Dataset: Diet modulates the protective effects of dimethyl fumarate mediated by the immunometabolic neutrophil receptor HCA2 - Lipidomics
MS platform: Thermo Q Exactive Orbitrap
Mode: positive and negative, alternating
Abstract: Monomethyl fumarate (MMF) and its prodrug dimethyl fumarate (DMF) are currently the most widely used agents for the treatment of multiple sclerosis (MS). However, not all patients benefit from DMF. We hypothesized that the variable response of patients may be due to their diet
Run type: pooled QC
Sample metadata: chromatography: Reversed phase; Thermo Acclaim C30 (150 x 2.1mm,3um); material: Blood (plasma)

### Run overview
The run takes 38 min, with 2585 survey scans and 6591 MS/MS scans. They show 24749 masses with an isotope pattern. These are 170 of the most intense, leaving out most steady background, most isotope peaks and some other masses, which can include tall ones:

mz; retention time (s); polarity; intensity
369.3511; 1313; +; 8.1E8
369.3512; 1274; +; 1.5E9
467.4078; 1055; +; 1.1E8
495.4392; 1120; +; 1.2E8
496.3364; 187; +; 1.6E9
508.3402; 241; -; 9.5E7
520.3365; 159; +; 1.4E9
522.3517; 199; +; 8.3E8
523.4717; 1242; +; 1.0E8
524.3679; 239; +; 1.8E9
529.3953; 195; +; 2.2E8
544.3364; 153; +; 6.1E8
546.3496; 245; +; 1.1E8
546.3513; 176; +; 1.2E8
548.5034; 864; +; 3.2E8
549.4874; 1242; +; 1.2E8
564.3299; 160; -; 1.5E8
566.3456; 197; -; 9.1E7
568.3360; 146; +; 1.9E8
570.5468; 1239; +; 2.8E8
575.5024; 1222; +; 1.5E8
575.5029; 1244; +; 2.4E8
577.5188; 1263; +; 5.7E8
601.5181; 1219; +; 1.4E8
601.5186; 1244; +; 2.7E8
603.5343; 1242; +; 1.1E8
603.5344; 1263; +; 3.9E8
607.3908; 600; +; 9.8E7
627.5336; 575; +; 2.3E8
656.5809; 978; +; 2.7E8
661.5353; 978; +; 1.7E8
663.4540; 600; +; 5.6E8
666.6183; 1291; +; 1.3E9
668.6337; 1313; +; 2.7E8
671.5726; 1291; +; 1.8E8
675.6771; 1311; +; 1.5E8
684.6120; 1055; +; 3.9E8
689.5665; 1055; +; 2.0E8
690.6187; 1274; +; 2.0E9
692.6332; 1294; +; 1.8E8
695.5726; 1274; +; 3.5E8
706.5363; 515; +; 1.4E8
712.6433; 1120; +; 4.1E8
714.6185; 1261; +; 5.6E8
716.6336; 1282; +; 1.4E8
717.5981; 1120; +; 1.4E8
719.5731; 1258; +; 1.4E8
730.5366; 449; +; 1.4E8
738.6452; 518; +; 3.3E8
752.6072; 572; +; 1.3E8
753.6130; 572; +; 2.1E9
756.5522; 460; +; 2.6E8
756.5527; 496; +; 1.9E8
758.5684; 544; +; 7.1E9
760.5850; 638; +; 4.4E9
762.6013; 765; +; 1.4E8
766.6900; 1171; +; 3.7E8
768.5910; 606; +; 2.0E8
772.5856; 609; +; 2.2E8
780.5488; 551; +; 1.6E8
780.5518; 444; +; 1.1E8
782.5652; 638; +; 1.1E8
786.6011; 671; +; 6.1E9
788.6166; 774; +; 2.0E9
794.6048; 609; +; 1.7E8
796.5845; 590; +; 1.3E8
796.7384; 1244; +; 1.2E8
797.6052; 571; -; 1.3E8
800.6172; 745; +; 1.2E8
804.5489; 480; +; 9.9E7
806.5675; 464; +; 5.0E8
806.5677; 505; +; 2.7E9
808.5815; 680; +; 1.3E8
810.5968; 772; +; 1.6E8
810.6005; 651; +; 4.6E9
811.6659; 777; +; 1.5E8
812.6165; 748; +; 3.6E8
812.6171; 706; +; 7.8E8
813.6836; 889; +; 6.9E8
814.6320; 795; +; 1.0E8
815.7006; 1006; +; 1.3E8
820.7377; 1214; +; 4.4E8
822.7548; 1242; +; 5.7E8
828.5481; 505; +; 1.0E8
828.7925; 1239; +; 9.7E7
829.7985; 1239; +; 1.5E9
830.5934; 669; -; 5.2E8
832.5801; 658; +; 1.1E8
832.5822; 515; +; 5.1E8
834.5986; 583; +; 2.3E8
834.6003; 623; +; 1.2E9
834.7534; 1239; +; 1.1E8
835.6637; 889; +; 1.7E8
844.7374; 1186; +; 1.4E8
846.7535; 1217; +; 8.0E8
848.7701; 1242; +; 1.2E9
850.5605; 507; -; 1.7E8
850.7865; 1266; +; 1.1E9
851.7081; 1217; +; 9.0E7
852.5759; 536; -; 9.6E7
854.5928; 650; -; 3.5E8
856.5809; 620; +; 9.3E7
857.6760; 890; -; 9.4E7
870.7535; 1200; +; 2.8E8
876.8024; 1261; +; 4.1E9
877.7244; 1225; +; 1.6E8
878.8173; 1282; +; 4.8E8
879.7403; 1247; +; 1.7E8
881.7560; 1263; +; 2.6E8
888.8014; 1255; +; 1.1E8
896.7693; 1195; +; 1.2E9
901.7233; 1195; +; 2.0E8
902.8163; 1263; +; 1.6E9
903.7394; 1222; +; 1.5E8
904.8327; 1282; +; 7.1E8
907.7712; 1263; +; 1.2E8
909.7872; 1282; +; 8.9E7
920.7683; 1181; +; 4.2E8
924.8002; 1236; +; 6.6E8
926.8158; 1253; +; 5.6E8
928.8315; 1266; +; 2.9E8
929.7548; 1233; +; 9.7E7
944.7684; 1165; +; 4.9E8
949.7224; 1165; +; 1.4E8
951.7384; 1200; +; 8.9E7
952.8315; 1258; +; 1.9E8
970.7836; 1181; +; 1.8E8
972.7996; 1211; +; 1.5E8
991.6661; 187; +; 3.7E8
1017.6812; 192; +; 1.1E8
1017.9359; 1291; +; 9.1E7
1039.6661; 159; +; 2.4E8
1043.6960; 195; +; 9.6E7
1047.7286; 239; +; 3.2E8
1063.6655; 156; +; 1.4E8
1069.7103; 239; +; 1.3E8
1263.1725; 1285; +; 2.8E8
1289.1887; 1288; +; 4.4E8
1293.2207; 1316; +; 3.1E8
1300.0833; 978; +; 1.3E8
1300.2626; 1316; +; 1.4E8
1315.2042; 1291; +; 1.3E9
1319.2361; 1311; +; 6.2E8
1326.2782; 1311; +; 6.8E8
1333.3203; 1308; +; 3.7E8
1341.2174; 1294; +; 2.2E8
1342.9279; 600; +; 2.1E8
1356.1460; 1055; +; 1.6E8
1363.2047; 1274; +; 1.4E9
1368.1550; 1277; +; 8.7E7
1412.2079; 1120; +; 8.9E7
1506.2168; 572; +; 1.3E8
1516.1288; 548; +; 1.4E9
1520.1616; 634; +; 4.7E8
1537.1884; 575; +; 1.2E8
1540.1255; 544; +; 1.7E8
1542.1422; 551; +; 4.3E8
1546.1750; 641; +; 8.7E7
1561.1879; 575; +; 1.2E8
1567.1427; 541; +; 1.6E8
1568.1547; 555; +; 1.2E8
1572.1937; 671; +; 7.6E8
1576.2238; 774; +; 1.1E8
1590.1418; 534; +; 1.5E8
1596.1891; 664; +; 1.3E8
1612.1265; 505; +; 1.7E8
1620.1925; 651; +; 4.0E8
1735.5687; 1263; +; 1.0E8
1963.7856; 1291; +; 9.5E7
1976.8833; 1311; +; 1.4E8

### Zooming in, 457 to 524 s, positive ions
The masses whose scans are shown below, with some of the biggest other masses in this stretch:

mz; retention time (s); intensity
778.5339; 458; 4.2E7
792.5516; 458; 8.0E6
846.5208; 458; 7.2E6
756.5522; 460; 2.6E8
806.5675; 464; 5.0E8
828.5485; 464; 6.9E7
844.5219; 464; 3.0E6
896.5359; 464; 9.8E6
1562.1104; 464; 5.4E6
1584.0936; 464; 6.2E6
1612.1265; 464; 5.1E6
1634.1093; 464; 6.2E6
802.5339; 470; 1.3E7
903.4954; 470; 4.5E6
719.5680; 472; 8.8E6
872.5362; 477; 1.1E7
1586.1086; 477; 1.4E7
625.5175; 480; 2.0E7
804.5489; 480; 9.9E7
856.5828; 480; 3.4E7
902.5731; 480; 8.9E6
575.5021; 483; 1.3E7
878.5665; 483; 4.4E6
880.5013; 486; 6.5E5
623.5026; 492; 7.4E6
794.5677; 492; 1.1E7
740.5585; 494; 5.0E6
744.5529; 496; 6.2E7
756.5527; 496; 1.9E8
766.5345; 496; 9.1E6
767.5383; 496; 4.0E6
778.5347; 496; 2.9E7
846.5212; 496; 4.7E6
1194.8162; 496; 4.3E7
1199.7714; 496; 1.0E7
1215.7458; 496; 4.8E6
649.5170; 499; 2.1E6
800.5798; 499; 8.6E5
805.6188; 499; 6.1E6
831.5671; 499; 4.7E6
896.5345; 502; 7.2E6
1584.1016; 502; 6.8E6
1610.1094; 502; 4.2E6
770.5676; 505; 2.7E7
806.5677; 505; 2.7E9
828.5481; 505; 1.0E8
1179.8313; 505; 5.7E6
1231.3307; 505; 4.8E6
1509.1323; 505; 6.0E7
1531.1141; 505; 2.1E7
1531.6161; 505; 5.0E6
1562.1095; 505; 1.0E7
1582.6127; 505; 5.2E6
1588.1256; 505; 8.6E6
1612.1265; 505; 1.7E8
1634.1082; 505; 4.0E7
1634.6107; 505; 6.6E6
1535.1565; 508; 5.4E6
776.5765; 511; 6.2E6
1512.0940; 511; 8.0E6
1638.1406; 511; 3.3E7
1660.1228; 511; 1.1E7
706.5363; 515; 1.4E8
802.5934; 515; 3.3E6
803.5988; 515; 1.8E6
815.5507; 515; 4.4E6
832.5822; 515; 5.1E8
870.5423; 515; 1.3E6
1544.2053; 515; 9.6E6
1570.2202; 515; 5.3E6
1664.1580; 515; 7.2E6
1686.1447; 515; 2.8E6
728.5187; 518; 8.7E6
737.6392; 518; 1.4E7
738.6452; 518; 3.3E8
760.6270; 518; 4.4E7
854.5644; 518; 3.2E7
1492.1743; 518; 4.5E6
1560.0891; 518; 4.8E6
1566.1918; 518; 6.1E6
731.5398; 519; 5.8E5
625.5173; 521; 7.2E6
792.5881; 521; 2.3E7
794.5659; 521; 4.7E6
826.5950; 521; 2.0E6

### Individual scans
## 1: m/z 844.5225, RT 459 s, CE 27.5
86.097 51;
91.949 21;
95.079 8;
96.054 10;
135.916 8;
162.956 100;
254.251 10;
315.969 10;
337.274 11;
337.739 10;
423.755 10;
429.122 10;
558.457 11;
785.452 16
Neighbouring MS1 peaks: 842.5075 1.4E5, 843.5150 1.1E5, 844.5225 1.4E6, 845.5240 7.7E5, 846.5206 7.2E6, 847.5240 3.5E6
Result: Probably PC 38:6, C46H80NO8P, as [M+K]+. Another ion of the same compound would help confirm this. Estimated probability 0.72.
Annotated peaks: 86.097: C5H12N+; 162.956: C2H5KO4P+; 254.251: C16H32NO+; 337.274: C21H37O3+; 429.122: C21H27KO5P+; 785.452: C43H71KO8P+

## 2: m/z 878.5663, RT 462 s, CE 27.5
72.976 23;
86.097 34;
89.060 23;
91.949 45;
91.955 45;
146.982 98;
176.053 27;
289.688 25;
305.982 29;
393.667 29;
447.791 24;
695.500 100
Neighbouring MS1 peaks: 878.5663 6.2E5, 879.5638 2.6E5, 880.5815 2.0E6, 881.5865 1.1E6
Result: C50H82NNaO8P+; most likely C50H82NO8P as [M+Na]+. No structure assigned. Estimated probability 0.74.
Annotated peaks: 86.097: C5H12N+; 146.982: C2H5NaO4P+; 176.053: C4H11NNaO5+

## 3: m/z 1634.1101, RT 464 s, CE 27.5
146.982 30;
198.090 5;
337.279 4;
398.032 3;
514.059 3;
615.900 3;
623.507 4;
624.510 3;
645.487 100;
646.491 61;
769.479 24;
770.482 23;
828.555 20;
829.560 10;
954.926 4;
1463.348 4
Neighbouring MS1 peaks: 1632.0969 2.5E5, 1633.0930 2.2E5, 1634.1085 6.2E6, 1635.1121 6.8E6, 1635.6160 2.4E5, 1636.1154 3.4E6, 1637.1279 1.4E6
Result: Elutes with scan 1, and together they fit one molecule, C46H80NO8P, as [M+K]+ there and [2M+Na]+ here. The ion is then C92H160N2NaO16P2+.

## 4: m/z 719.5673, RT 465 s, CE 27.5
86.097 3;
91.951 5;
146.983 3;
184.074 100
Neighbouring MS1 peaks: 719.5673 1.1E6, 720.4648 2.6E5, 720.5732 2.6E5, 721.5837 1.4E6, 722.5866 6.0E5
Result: C39H80N2O7P+; most likely C39H79N2O7P as [M+H]+. No structure assigned. Estimated probability 0.84.
Annotated peaks: 184.074: C5H15NO4P+

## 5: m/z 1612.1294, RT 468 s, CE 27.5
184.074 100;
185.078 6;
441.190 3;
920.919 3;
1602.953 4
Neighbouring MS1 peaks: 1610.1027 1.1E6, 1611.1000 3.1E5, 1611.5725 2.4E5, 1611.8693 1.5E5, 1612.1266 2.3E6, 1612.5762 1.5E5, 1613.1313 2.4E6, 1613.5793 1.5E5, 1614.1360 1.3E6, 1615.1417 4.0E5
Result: Probably PC 38:6, C46H80NO8P, as [2M+H]+. Another ion of the same compound would help confirm this. Estimated probability 0.82.
Annotated peaks: 184.074: C5H15NO4P+

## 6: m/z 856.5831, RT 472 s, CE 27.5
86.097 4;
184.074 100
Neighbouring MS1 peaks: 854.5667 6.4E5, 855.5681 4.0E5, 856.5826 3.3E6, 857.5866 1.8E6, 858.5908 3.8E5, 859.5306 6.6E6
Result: Appears at about the same time as scan 2, and the two masses fit one molecule, C50H82NO8P, as [M+Na]+ there and [M+H]+ here. Lipid PC 42:9 (C50H82NO8P, [M+H]+); chains and positions are not fixed. Estimated probability 0.97.
Annotated peaks: 86.097: C5H12N+; 184.074: C5H15NO4P+

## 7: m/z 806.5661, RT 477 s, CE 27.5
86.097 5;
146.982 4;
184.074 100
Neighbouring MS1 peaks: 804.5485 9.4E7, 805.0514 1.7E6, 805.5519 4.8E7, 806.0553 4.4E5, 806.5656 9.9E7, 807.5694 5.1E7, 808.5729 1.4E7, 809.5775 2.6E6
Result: This mass peaks at the same time as that of scan 1, and the two masses fit one molecule, C46H80NO8P, as [M+K]+ there and [M+H]+ here. Lipid PC 38:6 (C46H80NO8P, [M+H]+); chains and positions are not fixed. Estimated probability 0.96.
Annotated peaks: 86.097: C5H12N+; 184.074: C5H15NO4P+

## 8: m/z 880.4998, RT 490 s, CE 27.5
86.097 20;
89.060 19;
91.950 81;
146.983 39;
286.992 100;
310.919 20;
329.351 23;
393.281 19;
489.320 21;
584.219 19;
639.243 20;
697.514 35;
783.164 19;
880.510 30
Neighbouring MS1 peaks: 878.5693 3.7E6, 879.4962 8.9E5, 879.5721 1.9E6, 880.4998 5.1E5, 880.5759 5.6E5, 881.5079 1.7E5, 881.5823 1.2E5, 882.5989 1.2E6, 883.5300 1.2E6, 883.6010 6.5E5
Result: Fragments with one fitting formula: 89.060 C4H9O2+, 86.097 C5H12N+. Often a marker: 89.060 (polyethylene glycol unit), 86.097 (leucine or isoleucine immonium); isomers are possible. The spectrum may be mixed.

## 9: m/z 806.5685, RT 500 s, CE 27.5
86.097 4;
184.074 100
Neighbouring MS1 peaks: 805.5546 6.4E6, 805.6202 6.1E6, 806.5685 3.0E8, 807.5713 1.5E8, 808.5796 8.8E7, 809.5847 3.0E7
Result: Lipid PC 38:6 (C46H80NO8P, [M+H]+); chains and positions are not fixed. Estimated probability 0.97.
Annotated peaks: 86.097: C5H12N+; 184.074: C5H15NO4P+

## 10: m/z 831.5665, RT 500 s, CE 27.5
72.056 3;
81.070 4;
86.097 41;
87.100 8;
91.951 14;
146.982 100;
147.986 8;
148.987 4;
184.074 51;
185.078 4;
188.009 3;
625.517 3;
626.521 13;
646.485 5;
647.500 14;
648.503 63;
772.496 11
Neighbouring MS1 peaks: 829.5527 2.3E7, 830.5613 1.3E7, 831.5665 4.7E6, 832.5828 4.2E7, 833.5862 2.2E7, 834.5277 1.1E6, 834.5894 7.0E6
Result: Tentative composition C45H81N2NaO8P+. Another ion of the same compound would help confirm this. Estimated probability 0.51.
Annotated peaks: 81.070: C6H9+; 86.097: C5H12N+; 146.982: C2H5NaO4P+; 772.496: C42H72NNaO8P+

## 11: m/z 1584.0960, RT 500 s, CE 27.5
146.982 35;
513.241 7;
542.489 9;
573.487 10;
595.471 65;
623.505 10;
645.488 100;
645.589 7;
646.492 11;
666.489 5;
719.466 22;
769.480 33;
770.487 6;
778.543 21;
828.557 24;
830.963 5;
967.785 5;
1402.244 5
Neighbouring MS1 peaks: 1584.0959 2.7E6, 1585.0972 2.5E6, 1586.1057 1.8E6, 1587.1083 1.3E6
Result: Tentative composition C90H157N2O16P2+. Another ion of the same compound would help confirm this. Some main peaks are unassigned, so the spectrum may be mixed.

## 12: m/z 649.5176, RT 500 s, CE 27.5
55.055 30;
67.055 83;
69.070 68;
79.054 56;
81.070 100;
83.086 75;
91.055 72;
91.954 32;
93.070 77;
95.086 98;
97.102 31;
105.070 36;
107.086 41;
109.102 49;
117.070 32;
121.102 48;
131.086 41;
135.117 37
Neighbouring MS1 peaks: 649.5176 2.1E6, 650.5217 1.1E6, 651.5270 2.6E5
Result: C43H69O4+; most likely C43H70O5 as [M+H-H2O]+. No structure assigned. Estimated probability 0.87.
Annotated peaks: 55.055: C4H7+; 67.055: C5H7+; 69.070: C5H9+; 79.054: C6H7+; 81.070: C6H9+; 83.086: C6H11+; 91.055: C7H7+; 93.070: C7H9+; 95.086: C7H11+; 97.102: C7H13+; 105.070: C8H9+; 107.086: C8H11+; 109.102: C8H13+; 117.070: C9H9+; 121.102: C9H13+; 131.086: C10H11+; 135.117: C10H15+

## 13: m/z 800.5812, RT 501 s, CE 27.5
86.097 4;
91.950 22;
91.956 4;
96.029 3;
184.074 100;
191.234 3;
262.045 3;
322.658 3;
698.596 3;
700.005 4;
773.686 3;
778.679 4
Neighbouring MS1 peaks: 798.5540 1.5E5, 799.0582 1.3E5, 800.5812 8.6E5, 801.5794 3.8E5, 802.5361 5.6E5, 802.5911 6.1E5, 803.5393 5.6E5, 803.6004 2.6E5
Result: Probably PC 36:3;O, C44H82NO9P, as [M+H]+. This scan alone may not settle the call. Estimated probability 0.74.
Annotated peaks: 86.097: C5H12N+; 184.074: C5H15NO4P+

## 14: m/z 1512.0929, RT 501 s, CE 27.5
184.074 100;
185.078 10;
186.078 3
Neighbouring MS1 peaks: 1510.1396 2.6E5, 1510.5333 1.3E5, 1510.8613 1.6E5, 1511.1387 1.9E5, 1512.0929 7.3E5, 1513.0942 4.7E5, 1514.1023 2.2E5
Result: Probably PC 34:3, C42H78NO8P, as [2M+H]+. Another ion of the same compound would help confirm this. Estimated probability 0.84.
Annotated peaks: 184.074: C5H15NO4P+

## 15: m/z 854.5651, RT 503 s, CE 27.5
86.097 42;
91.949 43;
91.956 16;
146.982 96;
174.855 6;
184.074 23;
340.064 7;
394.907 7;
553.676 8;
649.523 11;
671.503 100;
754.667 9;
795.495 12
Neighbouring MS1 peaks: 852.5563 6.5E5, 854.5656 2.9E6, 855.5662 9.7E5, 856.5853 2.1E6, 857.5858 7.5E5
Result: C48H82NNaO8P+; most likely C48H82NO8P as [M+Na]+. No structure assigned. Estimated probability 0.75.
Annotated peaks: 86.097: C5H12N+; 146.982: C2H5NaO4P+; 795.495: C45H73NaO8P+

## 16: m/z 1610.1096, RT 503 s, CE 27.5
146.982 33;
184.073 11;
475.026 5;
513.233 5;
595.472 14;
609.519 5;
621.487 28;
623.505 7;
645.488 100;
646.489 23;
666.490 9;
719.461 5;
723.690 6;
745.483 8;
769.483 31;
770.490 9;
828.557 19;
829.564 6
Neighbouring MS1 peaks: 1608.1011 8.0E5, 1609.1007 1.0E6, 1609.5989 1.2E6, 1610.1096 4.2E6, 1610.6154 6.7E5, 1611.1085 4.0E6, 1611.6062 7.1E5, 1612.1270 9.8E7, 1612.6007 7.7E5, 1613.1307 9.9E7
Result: Tentative composition C90H160N2NaO16P2+. Another ion of the same compound would help confirm this. Some main peaks are unassigned, so the spectrum may be mixed.

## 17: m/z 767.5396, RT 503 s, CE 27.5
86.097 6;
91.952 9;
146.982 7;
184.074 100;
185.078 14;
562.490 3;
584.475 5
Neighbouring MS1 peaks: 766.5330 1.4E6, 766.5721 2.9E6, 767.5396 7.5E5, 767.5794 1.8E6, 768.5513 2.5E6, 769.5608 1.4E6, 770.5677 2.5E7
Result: Tentative composition C41H78NNaO8P+. Estimated probability 0.89. Likely class: Glycerophospholipids. What was isolated is the M+1 isotope of that ion. The spectrum may be mixed.

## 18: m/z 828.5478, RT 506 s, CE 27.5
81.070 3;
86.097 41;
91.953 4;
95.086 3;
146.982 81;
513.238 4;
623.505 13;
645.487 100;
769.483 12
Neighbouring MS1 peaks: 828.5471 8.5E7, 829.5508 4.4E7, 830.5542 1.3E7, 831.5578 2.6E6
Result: Appears at about the same time as scan 9, and together they fit one molecule, C46H80NO8P, as [M+H]+ there and [M+Na]+ here. The ion is then C46H80NNaO8P+.
Annotated peaks: 86.097: C5H12N+; 146.982: C2H5NaO4P+; 769.483: C43H71NaO8P+

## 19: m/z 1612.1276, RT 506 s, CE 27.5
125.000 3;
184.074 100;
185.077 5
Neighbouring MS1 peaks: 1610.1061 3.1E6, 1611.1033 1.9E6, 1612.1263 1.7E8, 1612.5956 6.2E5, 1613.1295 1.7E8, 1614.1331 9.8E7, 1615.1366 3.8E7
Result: Appears at about the same time as scan 9, and the two masses fit one molecule, C46H80NO8P, as [M+H]+ there and [2M+H]+ here. Probably PC 38:6, C46H80NO8P, as [2M+H]+. Another ion of the same compound would help confirm this. Estimated probability 0.78.
Annotated peaks: 184.074: C5H15NO4P+

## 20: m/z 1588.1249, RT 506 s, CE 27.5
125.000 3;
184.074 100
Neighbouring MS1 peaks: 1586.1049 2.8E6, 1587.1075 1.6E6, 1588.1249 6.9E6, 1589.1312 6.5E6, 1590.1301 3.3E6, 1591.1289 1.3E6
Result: Tentative composition C90H161N2O16P2+.
Annotated peaks: 184.074: C5H15NO4P+

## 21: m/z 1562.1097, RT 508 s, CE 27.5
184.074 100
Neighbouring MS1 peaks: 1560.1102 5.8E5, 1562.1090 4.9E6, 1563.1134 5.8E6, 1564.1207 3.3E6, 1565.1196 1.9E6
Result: Tentative composition C86H160N2NaO16P2+.

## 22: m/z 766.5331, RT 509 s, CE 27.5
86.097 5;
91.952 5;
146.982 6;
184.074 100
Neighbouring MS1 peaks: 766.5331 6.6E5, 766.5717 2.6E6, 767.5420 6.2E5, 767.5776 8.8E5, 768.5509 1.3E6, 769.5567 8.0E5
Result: Tentative composition C41H78NNaO8P+. Estimated probability 0.86. Likely class: Glycerophospholipids. This scan alone may not settle the call. The spectrum may be mixed.
Annotated peaks: 86.097: C5H12N+; 146.982: C2H5NaO4P+

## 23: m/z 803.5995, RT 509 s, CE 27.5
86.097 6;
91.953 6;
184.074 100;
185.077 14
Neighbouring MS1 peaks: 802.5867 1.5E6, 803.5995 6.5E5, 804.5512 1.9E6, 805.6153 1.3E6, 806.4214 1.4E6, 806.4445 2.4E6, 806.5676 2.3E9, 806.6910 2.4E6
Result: Probably PC 36:2;O, C44H84NO9P, as [M+H]+. What was isolated is the M+1 isotope of that ion. Estimated probability 0.85.

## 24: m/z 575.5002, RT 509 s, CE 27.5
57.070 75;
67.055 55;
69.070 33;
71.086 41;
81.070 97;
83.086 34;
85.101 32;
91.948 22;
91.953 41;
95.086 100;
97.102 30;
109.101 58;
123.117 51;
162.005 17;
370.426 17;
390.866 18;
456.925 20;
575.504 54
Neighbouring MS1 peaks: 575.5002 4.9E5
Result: C37H67O4+; most likely C37H68O5 as [M+H-H2O]+. No structure assigned. Estimated probability 0.89.
Annotated peaks: 57.070: C4H9+; 67.055: C5H7+; 69.070: C5H9+; 71.086: C5H11+; 81.070: C6H9+; 83.086: C6H11+; 85.101: C6H13+; 95.086: C7H11+; 97.102: C7H13+; 109.101: C8H13+; 123.117: C9H15+; 575.504: C37H67O4+ precursor

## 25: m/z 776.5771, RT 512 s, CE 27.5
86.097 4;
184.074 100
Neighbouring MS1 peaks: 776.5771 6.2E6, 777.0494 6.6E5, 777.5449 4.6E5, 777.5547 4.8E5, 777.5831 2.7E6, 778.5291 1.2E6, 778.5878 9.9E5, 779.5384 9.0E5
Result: Probably PC 34:1;O, C42H82NO9P, as [M+H]+. Estimated probability 0.74.
Annotated peaks: 184.074: C5H15NO4P+

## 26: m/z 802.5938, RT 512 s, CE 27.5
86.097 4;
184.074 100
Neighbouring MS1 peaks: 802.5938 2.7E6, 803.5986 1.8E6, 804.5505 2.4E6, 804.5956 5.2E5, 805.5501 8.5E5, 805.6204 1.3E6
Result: Probably PC 36:2;O, C44H84NO9P, as [M+H]+. This scan alone may not settle the call. Estimated probability 0.83.
Annotated peaks: 86.097: C5H12N+; 184.074: C5H15NO4P+

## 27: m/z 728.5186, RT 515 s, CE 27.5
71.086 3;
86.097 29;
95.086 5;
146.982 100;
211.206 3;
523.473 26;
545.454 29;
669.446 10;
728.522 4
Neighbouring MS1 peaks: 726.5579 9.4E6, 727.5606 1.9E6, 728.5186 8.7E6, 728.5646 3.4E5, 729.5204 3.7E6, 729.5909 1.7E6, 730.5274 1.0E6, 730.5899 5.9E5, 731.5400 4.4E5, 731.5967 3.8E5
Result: C38H76NNaO8P+; most likely C38H76NO8P as [M+Na]+. No structure assigned. Estimated probability 0.92.
Annotated peaks: 86.097: C5H12N+; 95.086: C7H11+; 146.982: C2H5NaO4P+; 669.446: C35H67NaO8P+; 728.522: C38H76NNaO8P+ precursor

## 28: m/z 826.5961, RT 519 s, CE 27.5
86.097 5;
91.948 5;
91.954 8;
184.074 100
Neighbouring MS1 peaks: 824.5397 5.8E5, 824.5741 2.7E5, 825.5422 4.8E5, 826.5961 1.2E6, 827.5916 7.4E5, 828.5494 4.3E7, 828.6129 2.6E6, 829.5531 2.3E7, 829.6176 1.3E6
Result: Probably PC 38:4;O, C46H84NO9P, as [M+H]+. This scan alone may not settle the call. Estimated probability 0.74.
Annotated peaks: 86.097: C5H12N+; 184.074: C5H15NO4P+

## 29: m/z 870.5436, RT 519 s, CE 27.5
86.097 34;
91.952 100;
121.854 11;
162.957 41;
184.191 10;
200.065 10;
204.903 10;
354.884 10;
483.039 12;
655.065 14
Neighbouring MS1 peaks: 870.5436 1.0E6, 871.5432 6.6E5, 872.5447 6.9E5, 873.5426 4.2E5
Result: Tentative composition C48H82KNO8P+. Another ion of the same compound would help confirm this. Some main peaks are unassigned, so the spectrum may be mixed.

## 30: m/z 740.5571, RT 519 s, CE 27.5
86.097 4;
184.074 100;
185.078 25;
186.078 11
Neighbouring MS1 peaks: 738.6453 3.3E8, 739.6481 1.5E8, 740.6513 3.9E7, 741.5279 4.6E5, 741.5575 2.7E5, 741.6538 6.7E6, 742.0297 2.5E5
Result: Probably PC O-34:4, C42H78NO7P, as [M+H]+. Estimated probability 0.83. The spectrum may be mixed.
Annotated peaks: 86.097: C5H12N+; 184.074: C5H15NO4P+

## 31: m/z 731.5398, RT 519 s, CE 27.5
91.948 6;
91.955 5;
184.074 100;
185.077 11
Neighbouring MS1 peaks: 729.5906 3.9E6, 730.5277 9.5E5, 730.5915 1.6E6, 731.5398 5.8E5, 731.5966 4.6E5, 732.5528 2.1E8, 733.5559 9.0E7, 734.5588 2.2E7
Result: Tentative composition C40H77NO8P+. What was isolated is the M+1 isotope of that ion. Estimated probability 0.87.

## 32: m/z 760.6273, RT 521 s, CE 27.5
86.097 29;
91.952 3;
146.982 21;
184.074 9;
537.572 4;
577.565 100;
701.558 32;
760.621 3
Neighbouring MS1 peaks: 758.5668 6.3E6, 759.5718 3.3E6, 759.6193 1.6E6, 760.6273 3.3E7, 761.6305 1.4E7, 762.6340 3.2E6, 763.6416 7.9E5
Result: Tentative composition C43H87NO7P+. This scan alone may not settle the call.

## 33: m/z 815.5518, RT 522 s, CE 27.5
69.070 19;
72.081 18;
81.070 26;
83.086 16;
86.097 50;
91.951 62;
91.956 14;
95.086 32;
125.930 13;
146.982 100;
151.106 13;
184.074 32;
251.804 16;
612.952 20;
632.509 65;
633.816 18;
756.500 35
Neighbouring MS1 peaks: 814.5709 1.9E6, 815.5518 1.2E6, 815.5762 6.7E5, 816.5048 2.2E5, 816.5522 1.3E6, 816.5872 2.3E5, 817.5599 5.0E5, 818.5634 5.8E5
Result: Fragments with one fitting formula: 95.086 C7H11+, 86.097 C5H12N+, 83.086 C6H11+, 81.070 C6H9+, 72.081 C4H10N+, 69.070 C5H9+.

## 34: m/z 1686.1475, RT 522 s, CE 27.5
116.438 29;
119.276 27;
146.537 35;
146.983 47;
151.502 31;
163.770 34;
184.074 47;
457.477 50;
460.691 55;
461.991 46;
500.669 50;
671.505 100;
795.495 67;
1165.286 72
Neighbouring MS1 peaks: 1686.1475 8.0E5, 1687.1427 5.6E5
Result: This mass peaks at the same time as that of scan 15, and the two masses fit one molecule, C48H82NO8P, as [M+Na]+ there and [2M+Na]+ here. So this ion is probably C96H164N2NaO16P2+.

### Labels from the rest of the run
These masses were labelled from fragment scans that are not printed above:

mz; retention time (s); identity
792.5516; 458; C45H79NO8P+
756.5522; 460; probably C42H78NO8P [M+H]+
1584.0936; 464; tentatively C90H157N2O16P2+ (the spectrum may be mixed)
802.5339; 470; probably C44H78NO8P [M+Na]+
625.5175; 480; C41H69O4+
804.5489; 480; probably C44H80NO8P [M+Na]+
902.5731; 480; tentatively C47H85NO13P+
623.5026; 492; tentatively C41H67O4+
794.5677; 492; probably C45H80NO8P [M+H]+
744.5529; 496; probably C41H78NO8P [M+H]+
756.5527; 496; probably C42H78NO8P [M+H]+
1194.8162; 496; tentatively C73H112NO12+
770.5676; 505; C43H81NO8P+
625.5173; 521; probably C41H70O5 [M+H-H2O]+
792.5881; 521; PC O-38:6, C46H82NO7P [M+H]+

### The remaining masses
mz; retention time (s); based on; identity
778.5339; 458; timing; probably [M+Na]+ of the molecule that gives 756.5522 (C42H78NO8P)
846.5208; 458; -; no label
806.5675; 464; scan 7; PC 38:6, C46H80NO8P [M+H]+
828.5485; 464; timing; probably [M+Na]+ of the molecule that gives 806.5675 (PC 38:6)
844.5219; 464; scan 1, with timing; probably [M+K]+ of the molecule that gives 806.5675 (PC 38:6)
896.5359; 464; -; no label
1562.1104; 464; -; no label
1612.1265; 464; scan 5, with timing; probably [2M+H]+ of the molecule that gives 806.5675 (PC 38:6)
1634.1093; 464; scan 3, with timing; probably [2M+Na]+ of the molecule that gives 806.5675 (PC 38:6)
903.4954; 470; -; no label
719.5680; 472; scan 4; probably C39H79N2O7P [M+H]+
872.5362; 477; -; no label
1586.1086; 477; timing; probably [2M+Na]+ of the molecule that gives 804.5489 (C44H80NO8P)
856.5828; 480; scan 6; PC 42:9, C50H82NO8P [M+H]+
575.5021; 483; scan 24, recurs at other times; probably C37H68O5 [M+H-H2O]+ (perhaps background, or a peak's tail)
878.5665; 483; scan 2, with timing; probably [M+Na]+ of the molecule that gives 856.5828 (PC 42:9)
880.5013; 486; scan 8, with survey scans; probably an isotope peak of 879.4955
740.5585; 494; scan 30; likely PC O-34:4, C42H78NO7P [M+H]+ (the spectrum may be mixed)
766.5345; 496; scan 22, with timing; probably [M+Na]+ of the molecule that gives 744.5529 (C41H78NO8P)
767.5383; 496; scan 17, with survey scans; probably an isotope peak of 766.5345
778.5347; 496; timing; probably [M+Na]+ of the molecule that gives 756.5527 (C42H78NO8P)
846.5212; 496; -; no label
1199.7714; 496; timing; probably [M+Na]+ of the molecule that gives 1194.8162 (tentatively C73H108O12)
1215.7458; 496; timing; probably [M+K]+ of the molecule that gives 1194.8162 (tentatively C73H108O12)
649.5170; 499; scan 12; probably C43H70O5 [M+H-H2O]+
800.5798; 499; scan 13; likely PC 36:3;O, C44H82NO9P [M+H]+
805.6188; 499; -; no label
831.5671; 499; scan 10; tentatively C45H81N2NaO8P+
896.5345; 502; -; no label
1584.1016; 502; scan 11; tentatively C90H157N2O16P2+ (the spectrum may be mixed)
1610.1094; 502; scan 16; tentatively C90H160N2NaO16P2+ (the spectrum may be mixed)
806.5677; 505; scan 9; PC 38:6, C46H80NO8P [M+H]+
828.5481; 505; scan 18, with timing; probably [M+Na]+ of the molecule that gives 806.5677 (PC 38:6)
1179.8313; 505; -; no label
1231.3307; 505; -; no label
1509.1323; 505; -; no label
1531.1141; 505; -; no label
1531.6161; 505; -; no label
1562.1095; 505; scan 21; tentatively C86H160N2NaO16P2+
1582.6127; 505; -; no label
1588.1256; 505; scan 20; tentatively C90H161N2O16P2+
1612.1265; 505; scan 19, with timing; probably [2M+H]+ of the molecule that gives 806.5677 (PC 38:6)
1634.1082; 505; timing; probably [2M+Na]+ of the molecule that gives 806.5677 (PC 38:6)
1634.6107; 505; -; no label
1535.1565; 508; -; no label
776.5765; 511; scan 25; likely PC 34:1;O, C42H82NO9P [M+H]+
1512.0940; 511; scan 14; likely PC 34:3, C42H78NO8P [2M+H]+
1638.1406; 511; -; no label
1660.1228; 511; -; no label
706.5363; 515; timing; probably [M+H]+ of the molecule that gives 728.5187 (C38H76NO8P)
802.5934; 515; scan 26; likely PC 36:2;O, C44H84NO9P [M+H]+
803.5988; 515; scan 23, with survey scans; probably an isotope peak of 802.5934
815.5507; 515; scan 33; no label
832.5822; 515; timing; probably [M+H]+ of the molecule that gives 854.5644 (C48H82NO8P)
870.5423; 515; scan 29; tentatively C48H82KNO8P+ (the spectrum may be mixed)
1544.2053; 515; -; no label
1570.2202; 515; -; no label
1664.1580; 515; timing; probably [2M+H]+ of the molecule that gives 854.5644 (C48H82NO8P)
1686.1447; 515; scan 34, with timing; probably [2M+Na]+ of the molecule that gives 854.5644 (C48H82NO8P)
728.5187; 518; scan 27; probably C38H76NO8P [M+Na]+
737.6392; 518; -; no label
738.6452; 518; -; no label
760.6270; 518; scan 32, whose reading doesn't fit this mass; no label
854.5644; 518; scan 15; probably C48H82NO8P [M+Na]+
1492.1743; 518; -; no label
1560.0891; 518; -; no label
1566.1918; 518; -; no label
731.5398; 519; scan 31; perhaps an isotope peak of C40H77NO8P+
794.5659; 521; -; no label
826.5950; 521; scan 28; likely PC 38:4;O, C46H84NO9P [M+H]+

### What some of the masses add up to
- At 460 s, 2 masses probably come from one molecule, C42H78NO8P: 756.5522 [M+H]+ and 778.5339 [M+Na]+.
- At 464 s, 5 masses probably come from one molecule, PC 38:6 (C46H80NO8P): 806.5675 [M+H]+, 828.5485 [M+Na]+, 844.5219 [M+K]+, 1612.1265 [2M+H]+ and 1634.1093 [2M+Na]+.
- At 480 s, 2 masses probably come from one molecule, PC 42:9 (C50H82NO8P): 856.5828 [M+H]+ and 878.5665 [M+Na]+.
- At 480 s, 2 masses probably come from one molecule, C44H80NO8P: 804.5489 [M+Na]+ and 1586.1086 [2M+Na]+.
- At 496 s, 2 masses probably come from one molecule, C42H78NO8P: 756.5527 [M+H]+ and 778.5347 [M+Na]+.
- At 496 s, 2 masses probably come from one molecule, C41H78NO8P: 744.5529 [M+H]+ and 766.5345 [M+Na]+.
- At 496 s, 3 masses probably come from one molecule, C73H108O12: 1194.8162 [M+NH4]+, 1199.7714 [M+Na]+ and 1215.7458 [M+K]+.
- At 505 s, 4 masses probably come from one molecule, PC 38:6 (C46H80NO8P): 806.5677 [M+H]+, 828.5481 [M+Na]+, 1612.1265 [2M+H]+ and 1634.1082 [2M+Na]+.
- At 518 s, 4 masses probably come from one molecule, C48H82NO8P: 854.5644 [M+Na]+, 832.5822 [M+H]+, 1664.1580 [2M+H]+ and 1686.1447 [2M+Na]+.
- At 518 s, 2 masses probably come from one molecule, C38H76NO8P: 728.5187 [M+Na]+ and 706.5363 [M+H]+.